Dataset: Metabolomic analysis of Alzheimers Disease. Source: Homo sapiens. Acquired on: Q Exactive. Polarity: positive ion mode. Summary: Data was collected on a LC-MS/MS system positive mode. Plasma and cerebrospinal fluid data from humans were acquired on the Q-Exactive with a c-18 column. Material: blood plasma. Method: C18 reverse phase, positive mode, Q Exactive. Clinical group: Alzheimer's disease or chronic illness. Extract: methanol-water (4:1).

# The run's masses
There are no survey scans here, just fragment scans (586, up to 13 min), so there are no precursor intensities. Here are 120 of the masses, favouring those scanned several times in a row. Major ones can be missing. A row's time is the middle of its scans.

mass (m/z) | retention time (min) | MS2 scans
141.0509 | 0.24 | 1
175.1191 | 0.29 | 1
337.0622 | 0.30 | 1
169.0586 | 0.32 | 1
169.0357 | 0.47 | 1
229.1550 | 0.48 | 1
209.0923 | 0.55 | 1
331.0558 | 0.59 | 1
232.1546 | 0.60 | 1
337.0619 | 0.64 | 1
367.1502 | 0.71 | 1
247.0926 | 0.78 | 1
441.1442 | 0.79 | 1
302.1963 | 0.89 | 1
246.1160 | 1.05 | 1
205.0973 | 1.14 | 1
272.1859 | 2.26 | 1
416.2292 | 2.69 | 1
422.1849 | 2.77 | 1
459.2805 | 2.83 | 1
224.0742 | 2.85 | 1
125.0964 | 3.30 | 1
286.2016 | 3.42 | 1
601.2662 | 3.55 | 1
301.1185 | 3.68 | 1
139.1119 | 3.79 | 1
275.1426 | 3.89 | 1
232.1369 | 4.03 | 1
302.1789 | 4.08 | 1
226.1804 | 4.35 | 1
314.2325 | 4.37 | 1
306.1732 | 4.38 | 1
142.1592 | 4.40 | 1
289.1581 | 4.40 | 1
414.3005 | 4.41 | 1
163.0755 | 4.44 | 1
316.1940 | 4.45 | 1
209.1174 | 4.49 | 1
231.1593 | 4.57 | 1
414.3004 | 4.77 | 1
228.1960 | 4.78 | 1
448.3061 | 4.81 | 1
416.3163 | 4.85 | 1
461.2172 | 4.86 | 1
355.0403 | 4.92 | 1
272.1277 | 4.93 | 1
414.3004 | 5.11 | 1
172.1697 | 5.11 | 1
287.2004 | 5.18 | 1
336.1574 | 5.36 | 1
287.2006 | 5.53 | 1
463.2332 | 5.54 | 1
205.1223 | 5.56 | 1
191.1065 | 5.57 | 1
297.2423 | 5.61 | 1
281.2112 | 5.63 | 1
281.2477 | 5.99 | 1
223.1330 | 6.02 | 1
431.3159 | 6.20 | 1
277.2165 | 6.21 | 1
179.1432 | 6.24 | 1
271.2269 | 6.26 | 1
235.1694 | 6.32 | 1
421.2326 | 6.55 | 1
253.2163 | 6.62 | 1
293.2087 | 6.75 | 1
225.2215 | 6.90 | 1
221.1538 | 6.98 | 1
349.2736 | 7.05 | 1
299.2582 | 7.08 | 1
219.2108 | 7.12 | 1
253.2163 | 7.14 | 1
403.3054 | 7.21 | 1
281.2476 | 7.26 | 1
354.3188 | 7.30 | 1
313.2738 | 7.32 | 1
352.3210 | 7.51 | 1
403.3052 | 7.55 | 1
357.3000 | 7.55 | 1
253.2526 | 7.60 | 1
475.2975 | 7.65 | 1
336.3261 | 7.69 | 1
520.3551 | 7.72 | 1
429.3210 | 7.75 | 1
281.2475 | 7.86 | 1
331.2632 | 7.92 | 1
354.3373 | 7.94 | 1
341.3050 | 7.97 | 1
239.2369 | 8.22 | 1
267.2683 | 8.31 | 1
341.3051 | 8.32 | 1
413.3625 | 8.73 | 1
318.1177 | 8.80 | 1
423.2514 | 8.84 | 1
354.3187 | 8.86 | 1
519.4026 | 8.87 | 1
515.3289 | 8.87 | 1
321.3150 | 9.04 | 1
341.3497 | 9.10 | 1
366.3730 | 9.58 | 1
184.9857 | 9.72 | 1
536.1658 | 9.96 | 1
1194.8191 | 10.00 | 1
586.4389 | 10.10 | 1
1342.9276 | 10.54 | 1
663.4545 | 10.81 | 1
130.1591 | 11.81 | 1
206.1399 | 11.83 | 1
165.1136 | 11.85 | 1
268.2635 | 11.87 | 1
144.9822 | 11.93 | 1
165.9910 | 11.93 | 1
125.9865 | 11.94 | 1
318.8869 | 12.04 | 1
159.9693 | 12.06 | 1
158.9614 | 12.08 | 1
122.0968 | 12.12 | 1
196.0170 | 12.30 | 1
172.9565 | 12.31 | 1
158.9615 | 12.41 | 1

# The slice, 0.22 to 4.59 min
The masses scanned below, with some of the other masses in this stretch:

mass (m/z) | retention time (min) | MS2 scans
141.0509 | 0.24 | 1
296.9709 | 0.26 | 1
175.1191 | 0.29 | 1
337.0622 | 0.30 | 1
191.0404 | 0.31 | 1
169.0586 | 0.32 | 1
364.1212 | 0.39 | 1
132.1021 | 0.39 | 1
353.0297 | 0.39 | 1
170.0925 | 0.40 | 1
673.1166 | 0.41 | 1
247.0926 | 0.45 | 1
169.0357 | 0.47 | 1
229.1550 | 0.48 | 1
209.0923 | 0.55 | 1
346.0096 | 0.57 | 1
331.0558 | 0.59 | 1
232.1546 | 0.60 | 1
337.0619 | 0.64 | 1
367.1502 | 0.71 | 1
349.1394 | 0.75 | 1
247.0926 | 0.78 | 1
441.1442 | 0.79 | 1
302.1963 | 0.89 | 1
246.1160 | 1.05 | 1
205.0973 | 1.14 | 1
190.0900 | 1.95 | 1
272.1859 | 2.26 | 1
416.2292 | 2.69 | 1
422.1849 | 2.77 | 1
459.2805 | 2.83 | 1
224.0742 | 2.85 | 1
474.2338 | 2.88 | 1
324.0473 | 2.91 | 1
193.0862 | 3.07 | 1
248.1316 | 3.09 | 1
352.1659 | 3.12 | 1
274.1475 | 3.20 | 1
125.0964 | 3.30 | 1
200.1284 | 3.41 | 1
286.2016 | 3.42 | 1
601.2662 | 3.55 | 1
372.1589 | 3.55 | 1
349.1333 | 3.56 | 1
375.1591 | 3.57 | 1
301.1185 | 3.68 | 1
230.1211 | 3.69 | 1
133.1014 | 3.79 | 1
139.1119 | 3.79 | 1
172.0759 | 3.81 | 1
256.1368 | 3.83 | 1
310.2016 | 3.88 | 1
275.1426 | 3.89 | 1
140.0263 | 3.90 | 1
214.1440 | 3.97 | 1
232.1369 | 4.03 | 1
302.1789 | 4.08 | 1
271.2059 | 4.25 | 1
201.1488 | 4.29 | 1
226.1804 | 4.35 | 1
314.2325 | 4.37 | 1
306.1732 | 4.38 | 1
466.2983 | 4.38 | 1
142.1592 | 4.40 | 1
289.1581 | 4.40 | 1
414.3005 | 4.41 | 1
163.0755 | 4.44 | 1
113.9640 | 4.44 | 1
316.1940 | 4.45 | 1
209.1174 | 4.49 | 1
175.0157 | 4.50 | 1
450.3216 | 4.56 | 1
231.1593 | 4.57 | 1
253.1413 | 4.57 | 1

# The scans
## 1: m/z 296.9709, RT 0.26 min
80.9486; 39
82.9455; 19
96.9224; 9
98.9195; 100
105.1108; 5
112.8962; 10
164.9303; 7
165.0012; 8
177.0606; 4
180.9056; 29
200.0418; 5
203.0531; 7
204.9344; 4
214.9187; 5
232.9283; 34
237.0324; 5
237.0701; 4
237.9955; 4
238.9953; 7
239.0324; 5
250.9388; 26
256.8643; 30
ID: Reads as inorganic or metal-containing ion.

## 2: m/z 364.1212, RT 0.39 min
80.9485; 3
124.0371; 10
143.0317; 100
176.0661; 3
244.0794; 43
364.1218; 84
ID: C12H23NNaO10+; most likely C12H23NO10 as [M+Na]+. No structure assigned.

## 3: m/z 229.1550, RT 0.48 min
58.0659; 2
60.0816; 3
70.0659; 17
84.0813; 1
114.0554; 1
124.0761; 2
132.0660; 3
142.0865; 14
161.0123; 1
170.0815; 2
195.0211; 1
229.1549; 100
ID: Ion formula C11H21N2O3+; adduct and structure open. Class: Carboxylic acids and derivatives.

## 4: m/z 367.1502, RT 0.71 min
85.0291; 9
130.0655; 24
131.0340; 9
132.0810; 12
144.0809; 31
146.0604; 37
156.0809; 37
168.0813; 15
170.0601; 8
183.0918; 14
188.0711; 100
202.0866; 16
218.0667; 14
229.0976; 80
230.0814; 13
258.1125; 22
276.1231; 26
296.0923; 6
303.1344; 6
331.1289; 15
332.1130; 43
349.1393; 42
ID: Mass differences fit H2O + NH3 to 332.1130, 2 H2O to 331.1289. Fragments: 229.0976 C13H13N2O2+, 188.0711 C11H10NO2+. [M+H]+ of C17H22N2O7; probably 1-beta-D-Glucopyranosyl-L-tryptophan, NC(Cc1cn(C2OC(CO)C(O)C(O)C2O)c2ccccc12)C(=O)O or a near isomer.

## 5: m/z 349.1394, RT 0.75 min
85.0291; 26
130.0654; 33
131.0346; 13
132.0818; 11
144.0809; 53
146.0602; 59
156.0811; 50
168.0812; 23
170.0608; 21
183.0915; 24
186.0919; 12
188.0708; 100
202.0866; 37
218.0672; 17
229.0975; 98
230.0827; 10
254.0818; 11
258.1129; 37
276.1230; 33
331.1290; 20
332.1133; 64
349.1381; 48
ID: Comes out with scan 4, and the two masses fit one molecule, C17H22N2O7, as [M+H]+ there and [M+H-H2O]+ here. The ion is then C17H21N2O6+.

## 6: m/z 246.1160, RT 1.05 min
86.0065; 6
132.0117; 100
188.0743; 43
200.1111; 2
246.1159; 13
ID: Assigned product ions: 188.0743 C8H14NO2S+, 132.0117 C4H6NO2S+. C11H20NO3S+; most likely C11H19NO3S as [M+H]+. No structure assigned. Class: Carboxylic acids and derivatives.

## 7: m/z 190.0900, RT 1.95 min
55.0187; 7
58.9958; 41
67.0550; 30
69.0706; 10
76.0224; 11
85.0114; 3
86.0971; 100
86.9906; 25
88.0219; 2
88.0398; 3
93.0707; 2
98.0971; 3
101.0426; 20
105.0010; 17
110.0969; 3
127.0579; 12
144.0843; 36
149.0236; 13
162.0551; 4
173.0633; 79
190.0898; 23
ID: C8H16NO2S+; most likely C8H15NO2S as [M+H]+. No structure assigned. Class: Carboxylic acids and derivatives.
Possible structures for C8H15NO2S [M+H]+ (probability): 35% 2-(2-methylpropyl)-1,3-thiazolidine-4-carboxylic acid, CC(C)CC1NC(C(=O)O)CS1; 17% 2-butyl-1,3-thiazolidine-4-carboxylic acid, CCCCC1NC(C(=O)O)CS1; 3% 2-butan-2-yl-1,3-thiazolidine-4-carboxylic acid, CCC(C)C1NC(C(=O)O)CS1; 45% something else

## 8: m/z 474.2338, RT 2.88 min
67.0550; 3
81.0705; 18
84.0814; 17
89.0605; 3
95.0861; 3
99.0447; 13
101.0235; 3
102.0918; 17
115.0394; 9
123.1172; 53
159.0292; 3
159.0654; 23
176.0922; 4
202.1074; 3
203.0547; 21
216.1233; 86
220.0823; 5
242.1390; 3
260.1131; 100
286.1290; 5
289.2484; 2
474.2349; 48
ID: Assigned product ions: 260.1131 C11H18NO6+, 216.1233 C10H18NO4+, 123.1172 C9H15+. Tentative composition C22H36NO10+.

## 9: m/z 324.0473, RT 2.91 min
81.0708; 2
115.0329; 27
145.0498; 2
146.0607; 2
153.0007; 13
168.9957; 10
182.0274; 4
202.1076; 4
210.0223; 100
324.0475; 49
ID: C13H14N3O3S2+; most likely C13H13N3O3S2 as [M+H]+. No structure assigned.

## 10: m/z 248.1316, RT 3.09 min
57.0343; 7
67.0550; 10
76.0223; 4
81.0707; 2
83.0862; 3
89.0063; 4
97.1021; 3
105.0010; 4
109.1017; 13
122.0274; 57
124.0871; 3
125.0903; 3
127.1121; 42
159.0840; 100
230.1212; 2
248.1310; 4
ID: C11H22NO3S+; most likely C11H21NO3S as [M+H]+. No structure assigned. Class: Carboxylic acids and derivatives.
Possible structures for C11H21NO3S [M+H]+ (probability): 16% CCCCCC(=O)CCSCC(N)C(=O)O (in silico); 84% something else

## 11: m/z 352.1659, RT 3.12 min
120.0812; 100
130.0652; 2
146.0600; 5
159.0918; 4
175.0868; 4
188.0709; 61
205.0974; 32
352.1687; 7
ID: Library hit: H-phe-trp-oh; C20H21N3O3; [M+H]+; c1cccc2[nH]cc(CC(NC(=O)C(N)Cc3ccccc3)C(=O)O)c12. No standard was run, so an isomer is possible. Compound class: Organic acids and derivatives > Carboxylic acids and derivatives.

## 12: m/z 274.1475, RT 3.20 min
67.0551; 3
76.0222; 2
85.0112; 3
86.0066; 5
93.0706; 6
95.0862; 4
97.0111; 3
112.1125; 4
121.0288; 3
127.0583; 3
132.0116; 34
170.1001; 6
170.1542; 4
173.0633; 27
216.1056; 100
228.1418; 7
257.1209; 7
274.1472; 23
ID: Fragments: 228.1418 C12H22NOS+, 216.1056 C10H18NO2S+, 173.0633 C8H13O2S+, 132.0116 C4H6NO2S+. C13H24NO3S+; most likely C13H23NO3S as [M+H]+. No structure assigned.

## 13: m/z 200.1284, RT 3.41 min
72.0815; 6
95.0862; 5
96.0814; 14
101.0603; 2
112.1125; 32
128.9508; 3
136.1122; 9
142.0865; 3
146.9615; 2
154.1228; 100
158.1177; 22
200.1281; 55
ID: C10H18NO3+; most likely C10H17NO3 as [M+H]+. No structure assigned.
Possible structures for C10H17NO3 [M+H]+ (probability): 45% 3-methyl-2-[[(Z)-4-oxopent-2-en-2-yl]amino]butanoic acid, CC(=O)C=C(C)NC(C(=O)O)C(C)C; 55% something else

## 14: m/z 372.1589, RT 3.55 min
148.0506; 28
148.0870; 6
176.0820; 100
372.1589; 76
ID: Trazodone, O=c1n(CCCN2CCN(c3cccc(Cl)c3)CC2)nc2ccccn12; C19H22ClN5O, [M+H]+. No standard was run. Class: Diazinanes.
Possible structures for C19H22ClN5O [M+H]+ (probability): 100% Trazodone, O=c1n(CCCN2CCN(c3cccc(Cl)c3)CC2)nc2ccccn12; 0% something else

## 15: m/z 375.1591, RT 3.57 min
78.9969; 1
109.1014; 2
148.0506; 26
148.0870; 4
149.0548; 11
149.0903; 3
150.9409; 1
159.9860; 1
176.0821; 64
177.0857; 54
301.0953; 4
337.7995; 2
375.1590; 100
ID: Low-mass fragments fit 148.0870 C8H10N3+, 148.0506 C7H6N3O+. No confident formula. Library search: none.

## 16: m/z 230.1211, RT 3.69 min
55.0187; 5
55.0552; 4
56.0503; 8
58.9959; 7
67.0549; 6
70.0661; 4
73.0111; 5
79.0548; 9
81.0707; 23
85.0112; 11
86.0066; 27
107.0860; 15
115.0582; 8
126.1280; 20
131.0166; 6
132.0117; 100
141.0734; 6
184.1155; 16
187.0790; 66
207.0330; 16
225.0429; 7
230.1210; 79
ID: Ion formula C11H20NO2S+; adduct and structure open. Class: Carboxylic acids and derivatives.

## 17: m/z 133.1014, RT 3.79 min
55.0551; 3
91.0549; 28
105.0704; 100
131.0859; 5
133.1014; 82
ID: Assigned product ions: 105.0704 C8H9+, 91.0549 C7H7+. Ion formula C10H13+; adduct and structure open.

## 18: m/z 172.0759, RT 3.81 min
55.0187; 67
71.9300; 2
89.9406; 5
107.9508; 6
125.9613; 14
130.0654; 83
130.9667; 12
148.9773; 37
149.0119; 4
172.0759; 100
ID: Ion formula C11H10NO+; adduct and structure open. Class: Indoles and derivatives.

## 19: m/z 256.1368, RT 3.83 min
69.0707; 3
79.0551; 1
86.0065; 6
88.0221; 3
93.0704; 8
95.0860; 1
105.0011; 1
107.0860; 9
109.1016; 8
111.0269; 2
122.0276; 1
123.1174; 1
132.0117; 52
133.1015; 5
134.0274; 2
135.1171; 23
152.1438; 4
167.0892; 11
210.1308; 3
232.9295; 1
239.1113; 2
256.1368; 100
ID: Ion formula C13H22NO2S+; adduct and structure open. Class: Carboxylic acids and derivatives.

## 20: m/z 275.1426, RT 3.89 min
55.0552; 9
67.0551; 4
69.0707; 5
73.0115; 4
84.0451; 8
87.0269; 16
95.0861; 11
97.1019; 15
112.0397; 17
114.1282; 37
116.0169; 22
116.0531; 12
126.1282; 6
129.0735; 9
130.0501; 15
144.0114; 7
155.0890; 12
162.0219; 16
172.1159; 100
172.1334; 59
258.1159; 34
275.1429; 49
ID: Assigned ions: 258.1159 C12H20NO3S+, 172.1334 C9H18NO2+, 172.1159 C9H18NS+, 114.1282 C7H16N+. C12H23N2O3S+; most likely C12H22N2O3S as [M+H]+. No structure assigned. Class: Carboxylic acids and derivatives.
Possible structures for C12H22N2O3S [M+H]+ (probability): 19% CCCCCCC1NC(C(=O)NCC(=O)O)CS1 (in silico); 81% something else

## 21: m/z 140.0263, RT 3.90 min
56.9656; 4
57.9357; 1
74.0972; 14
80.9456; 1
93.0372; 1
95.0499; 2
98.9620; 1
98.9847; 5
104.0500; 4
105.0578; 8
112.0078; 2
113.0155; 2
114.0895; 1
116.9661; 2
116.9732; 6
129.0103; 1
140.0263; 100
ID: Mass differences fit HCN to 113.0155, HCl to 104.0500. Low-mass fragments fit 104.0500 C7H6N+. No confident formula. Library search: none.

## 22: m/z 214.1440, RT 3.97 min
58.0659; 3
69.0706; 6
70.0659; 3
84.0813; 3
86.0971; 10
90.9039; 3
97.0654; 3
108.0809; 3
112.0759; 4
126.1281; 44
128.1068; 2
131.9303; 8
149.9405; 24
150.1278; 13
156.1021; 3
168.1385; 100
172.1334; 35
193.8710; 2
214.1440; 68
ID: Fragment formulas: 172.1334 C9H18NO2+, 168.1385 C10H18NO+, 150.1278 C10H16N+, 126.1281 C8H16N+. C11H20NO3+; most likely C11H19NO3 as [M+H]+. No structure assigned. Class: Carboxylic acids and derivatives.
Possible structures for C11H19NO3 [M+H]+ (probability): 30% 4-methyl-2-[[(Z)-4-oxopent-2-en-2-yl]amino]pentanoic acid, CC(=O)C=C(C)NC(CC(C)C)C(=O)O; 3% CCC(C)C(NC(C)=CC(C)=O)C(=O)O (in silico); 67% something else

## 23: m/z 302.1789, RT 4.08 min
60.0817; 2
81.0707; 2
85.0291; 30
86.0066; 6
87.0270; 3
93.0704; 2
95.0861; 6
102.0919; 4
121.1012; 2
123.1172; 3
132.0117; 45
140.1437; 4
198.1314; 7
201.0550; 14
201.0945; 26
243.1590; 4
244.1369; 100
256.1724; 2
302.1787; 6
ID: C15H28NO3S+; most likely C15H27NO3S as [M+H]+. No structure assigned.

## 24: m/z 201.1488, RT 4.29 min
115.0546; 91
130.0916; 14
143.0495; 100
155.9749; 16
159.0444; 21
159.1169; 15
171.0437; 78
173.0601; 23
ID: Tentative composition C11H21O3+. Another ion of the same compound would help confirm this.

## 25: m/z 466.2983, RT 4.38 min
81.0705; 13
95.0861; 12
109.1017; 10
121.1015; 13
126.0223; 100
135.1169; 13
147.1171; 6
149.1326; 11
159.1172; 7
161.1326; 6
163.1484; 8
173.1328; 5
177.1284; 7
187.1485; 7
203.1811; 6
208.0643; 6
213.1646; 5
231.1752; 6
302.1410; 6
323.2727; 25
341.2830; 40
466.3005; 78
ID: Assigned product ions: 126.0223 C2H8NO3S+, 121.1015 C9H13+, 81.0705 C6H9+. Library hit: Taurolithocholic acid; C26H45NO5S; [M+H-H2O]+; CC(CCC(=O)NCCS(=O)(=O)O)C1CCC2C3CCC4CC(O)CCC4(C)C3CCC12C. Stereochemistry is not determined.

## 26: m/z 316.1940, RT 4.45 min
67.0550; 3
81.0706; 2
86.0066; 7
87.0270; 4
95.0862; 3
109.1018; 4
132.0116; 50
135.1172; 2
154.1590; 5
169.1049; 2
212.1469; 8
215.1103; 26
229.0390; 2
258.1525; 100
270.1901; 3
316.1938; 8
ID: C16H30NO3S+; most likely C16H29NO3S as [M+H]+. No structure assigned. Class: Carboxylic acids and derivatives.

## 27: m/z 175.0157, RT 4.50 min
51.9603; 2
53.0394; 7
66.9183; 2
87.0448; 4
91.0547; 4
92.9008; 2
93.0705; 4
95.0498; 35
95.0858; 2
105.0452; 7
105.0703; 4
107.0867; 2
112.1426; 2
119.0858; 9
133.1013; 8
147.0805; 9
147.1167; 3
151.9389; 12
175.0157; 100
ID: Mass differences fit HPO3 to 95.0498. Tentative composition C6H8O4P+. The call may need more than this one scan.

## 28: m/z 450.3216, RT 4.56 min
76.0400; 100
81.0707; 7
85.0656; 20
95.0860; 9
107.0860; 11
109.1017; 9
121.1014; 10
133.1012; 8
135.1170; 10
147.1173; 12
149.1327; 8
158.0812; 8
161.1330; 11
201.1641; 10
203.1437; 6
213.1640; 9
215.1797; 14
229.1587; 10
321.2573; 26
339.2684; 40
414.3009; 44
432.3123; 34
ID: Assigned ions: 414.3009 C26H40NO3+, 76.0400 C2H6NO2+. C26H43NO5, [M+H]+: Glycoursodeoxycholic acid or an isomer (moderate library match). CC(CCC(=O)NCC(=O)O)C1CCC2C3C(O)CC4CC(O)CCC4(C)C3CCC12C Could also be glycodeoxycholic acid (CC(CCC(=O)NCC(=O)O)C1CCC2C3CCC4CC(O)CCC4(C)C3CC(O)C12C). (Steroids and steroid derivatives)

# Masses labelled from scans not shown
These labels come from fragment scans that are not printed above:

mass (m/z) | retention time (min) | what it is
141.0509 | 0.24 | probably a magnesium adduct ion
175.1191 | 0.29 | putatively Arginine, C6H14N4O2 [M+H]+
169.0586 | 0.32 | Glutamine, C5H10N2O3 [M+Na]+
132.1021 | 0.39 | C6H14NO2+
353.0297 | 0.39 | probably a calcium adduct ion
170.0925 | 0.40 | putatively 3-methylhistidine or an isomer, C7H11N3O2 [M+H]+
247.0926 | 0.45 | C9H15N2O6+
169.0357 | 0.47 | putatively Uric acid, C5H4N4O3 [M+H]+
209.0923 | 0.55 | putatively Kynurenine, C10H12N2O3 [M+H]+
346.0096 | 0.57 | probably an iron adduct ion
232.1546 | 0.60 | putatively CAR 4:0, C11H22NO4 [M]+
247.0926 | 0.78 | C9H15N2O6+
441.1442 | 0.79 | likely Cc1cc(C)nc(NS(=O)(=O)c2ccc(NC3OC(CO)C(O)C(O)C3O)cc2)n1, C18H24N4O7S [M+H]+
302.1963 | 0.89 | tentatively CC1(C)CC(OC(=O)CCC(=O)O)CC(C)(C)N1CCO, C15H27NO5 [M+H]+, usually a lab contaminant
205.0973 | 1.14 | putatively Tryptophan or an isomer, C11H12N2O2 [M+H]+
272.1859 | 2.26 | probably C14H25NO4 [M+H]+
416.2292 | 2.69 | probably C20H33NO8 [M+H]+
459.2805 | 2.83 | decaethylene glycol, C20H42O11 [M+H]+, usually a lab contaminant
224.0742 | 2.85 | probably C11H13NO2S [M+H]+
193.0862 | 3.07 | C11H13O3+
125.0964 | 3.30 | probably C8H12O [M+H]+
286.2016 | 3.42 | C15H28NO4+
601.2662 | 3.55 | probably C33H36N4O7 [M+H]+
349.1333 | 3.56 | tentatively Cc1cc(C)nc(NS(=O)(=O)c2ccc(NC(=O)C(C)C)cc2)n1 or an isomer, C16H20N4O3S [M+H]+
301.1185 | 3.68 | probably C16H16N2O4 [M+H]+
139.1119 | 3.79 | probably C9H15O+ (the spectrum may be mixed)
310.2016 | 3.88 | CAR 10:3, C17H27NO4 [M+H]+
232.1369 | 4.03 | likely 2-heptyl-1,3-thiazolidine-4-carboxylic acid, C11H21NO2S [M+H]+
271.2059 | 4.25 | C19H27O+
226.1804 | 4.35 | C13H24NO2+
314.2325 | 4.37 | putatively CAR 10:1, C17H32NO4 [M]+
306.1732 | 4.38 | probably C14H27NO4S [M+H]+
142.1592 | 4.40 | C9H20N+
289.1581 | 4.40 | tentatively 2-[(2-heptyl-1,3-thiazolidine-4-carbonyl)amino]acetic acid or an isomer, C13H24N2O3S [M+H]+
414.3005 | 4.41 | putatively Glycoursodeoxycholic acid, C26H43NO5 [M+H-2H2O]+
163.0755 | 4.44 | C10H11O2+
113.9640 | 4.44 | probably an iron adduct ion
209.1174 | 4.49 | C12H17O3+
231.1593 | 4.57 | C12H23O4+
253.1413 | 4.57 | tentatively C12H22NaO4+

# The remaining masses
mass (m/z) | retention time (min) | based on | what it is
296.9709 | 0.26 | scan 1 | probably an inorganic or metal-containing ion
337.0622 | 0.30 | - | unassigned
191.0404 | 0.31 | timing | probably [M+2Na-H]+ of the molecule that gives 169.0586 (Glutamine)
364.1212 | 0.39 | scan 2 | probably C12H23NO10 [M+Na]+
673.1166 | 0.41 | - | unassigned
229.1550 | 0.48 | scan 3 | C11H21N2O3+
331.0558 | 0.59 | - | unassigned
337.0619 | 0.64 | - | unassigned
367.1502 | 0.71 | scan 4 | likely 1-beta-D-Glucopyranosyl-L-tryptophan or an isomer, C17H22N2O7 [M+H]+
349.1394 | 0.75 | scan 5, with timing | probably [M+H-H2O]+ of the molecule that gives 367.1502 (likely 1-beta-D-Glucopyranosyl-L-tryptophan or an isomer)
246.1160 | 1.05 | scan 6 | probably C11H19NO3S [M+H]+
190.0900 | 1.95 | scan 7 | probably C8H15NO2S [M+H]+
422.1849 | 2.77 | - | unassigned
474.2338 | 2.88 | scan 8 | tentatively C22H36NO10+
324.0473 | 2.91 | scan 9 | probably C13H13N3O3S2 [M+H]+
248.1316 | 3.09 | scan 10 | probably C11H21NO3S [M+H]+
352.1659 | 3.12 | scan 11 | putatively H-phe-trp-oh, C20H21N3O3 [M+H]+
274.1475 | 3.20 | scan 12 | probably C13H23NO3S [M+H]+
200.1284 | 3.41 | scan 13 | probably C10H17NO3 [M+H]+
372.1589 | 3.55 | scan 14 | Trazodone, C19H22ClN5O [M+H]+
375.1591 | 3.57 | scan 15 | unassigned
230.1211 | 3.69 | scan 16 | C11H20NO2S+
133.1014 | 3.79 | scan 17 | C10H13+
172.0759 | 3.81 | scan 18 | C11H10NO+
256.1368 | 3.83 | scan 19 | C13H22NO2S+
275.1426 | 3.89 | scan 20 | probably C12H22N2O3S [M+H]+
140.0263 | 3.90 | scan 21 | unassigned
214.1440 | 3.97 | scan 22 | probably C11H19NO3 [M+H]+
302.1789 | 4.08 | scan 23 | probably C15H27NO3S [M+H]+
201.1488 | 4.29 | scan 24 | tentatively C11H21O3+
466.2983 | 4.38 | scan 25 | putatively Taurolithocholic acid, C26H45NO5S [M+H-H2O]+
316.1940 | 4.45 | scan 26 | probably C16H29NO3S [M+H]+
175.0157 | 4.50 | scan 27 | tentatively C6H8O4P+
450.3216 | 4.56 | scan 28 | tentatively Glycoursodeoxycholic acid or an isomer, C26H43NO5 [M+H]+

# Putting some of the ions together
- At 0.32 min, 2 masses probably come from one molecule, Glutamine (C5H10N2O3): 169.0586 [M+Na]+ and 191.0404 [M+2Na-H]+.
- At 0.71 min, 2 masses probably come from one molecule, likely 1-beta-D-Glucopyranosyl-L-tryptophan or an isomer (C17H22N2O7): 367.1502 [M+H]+ and 349.1394 [M+H-H2O]+.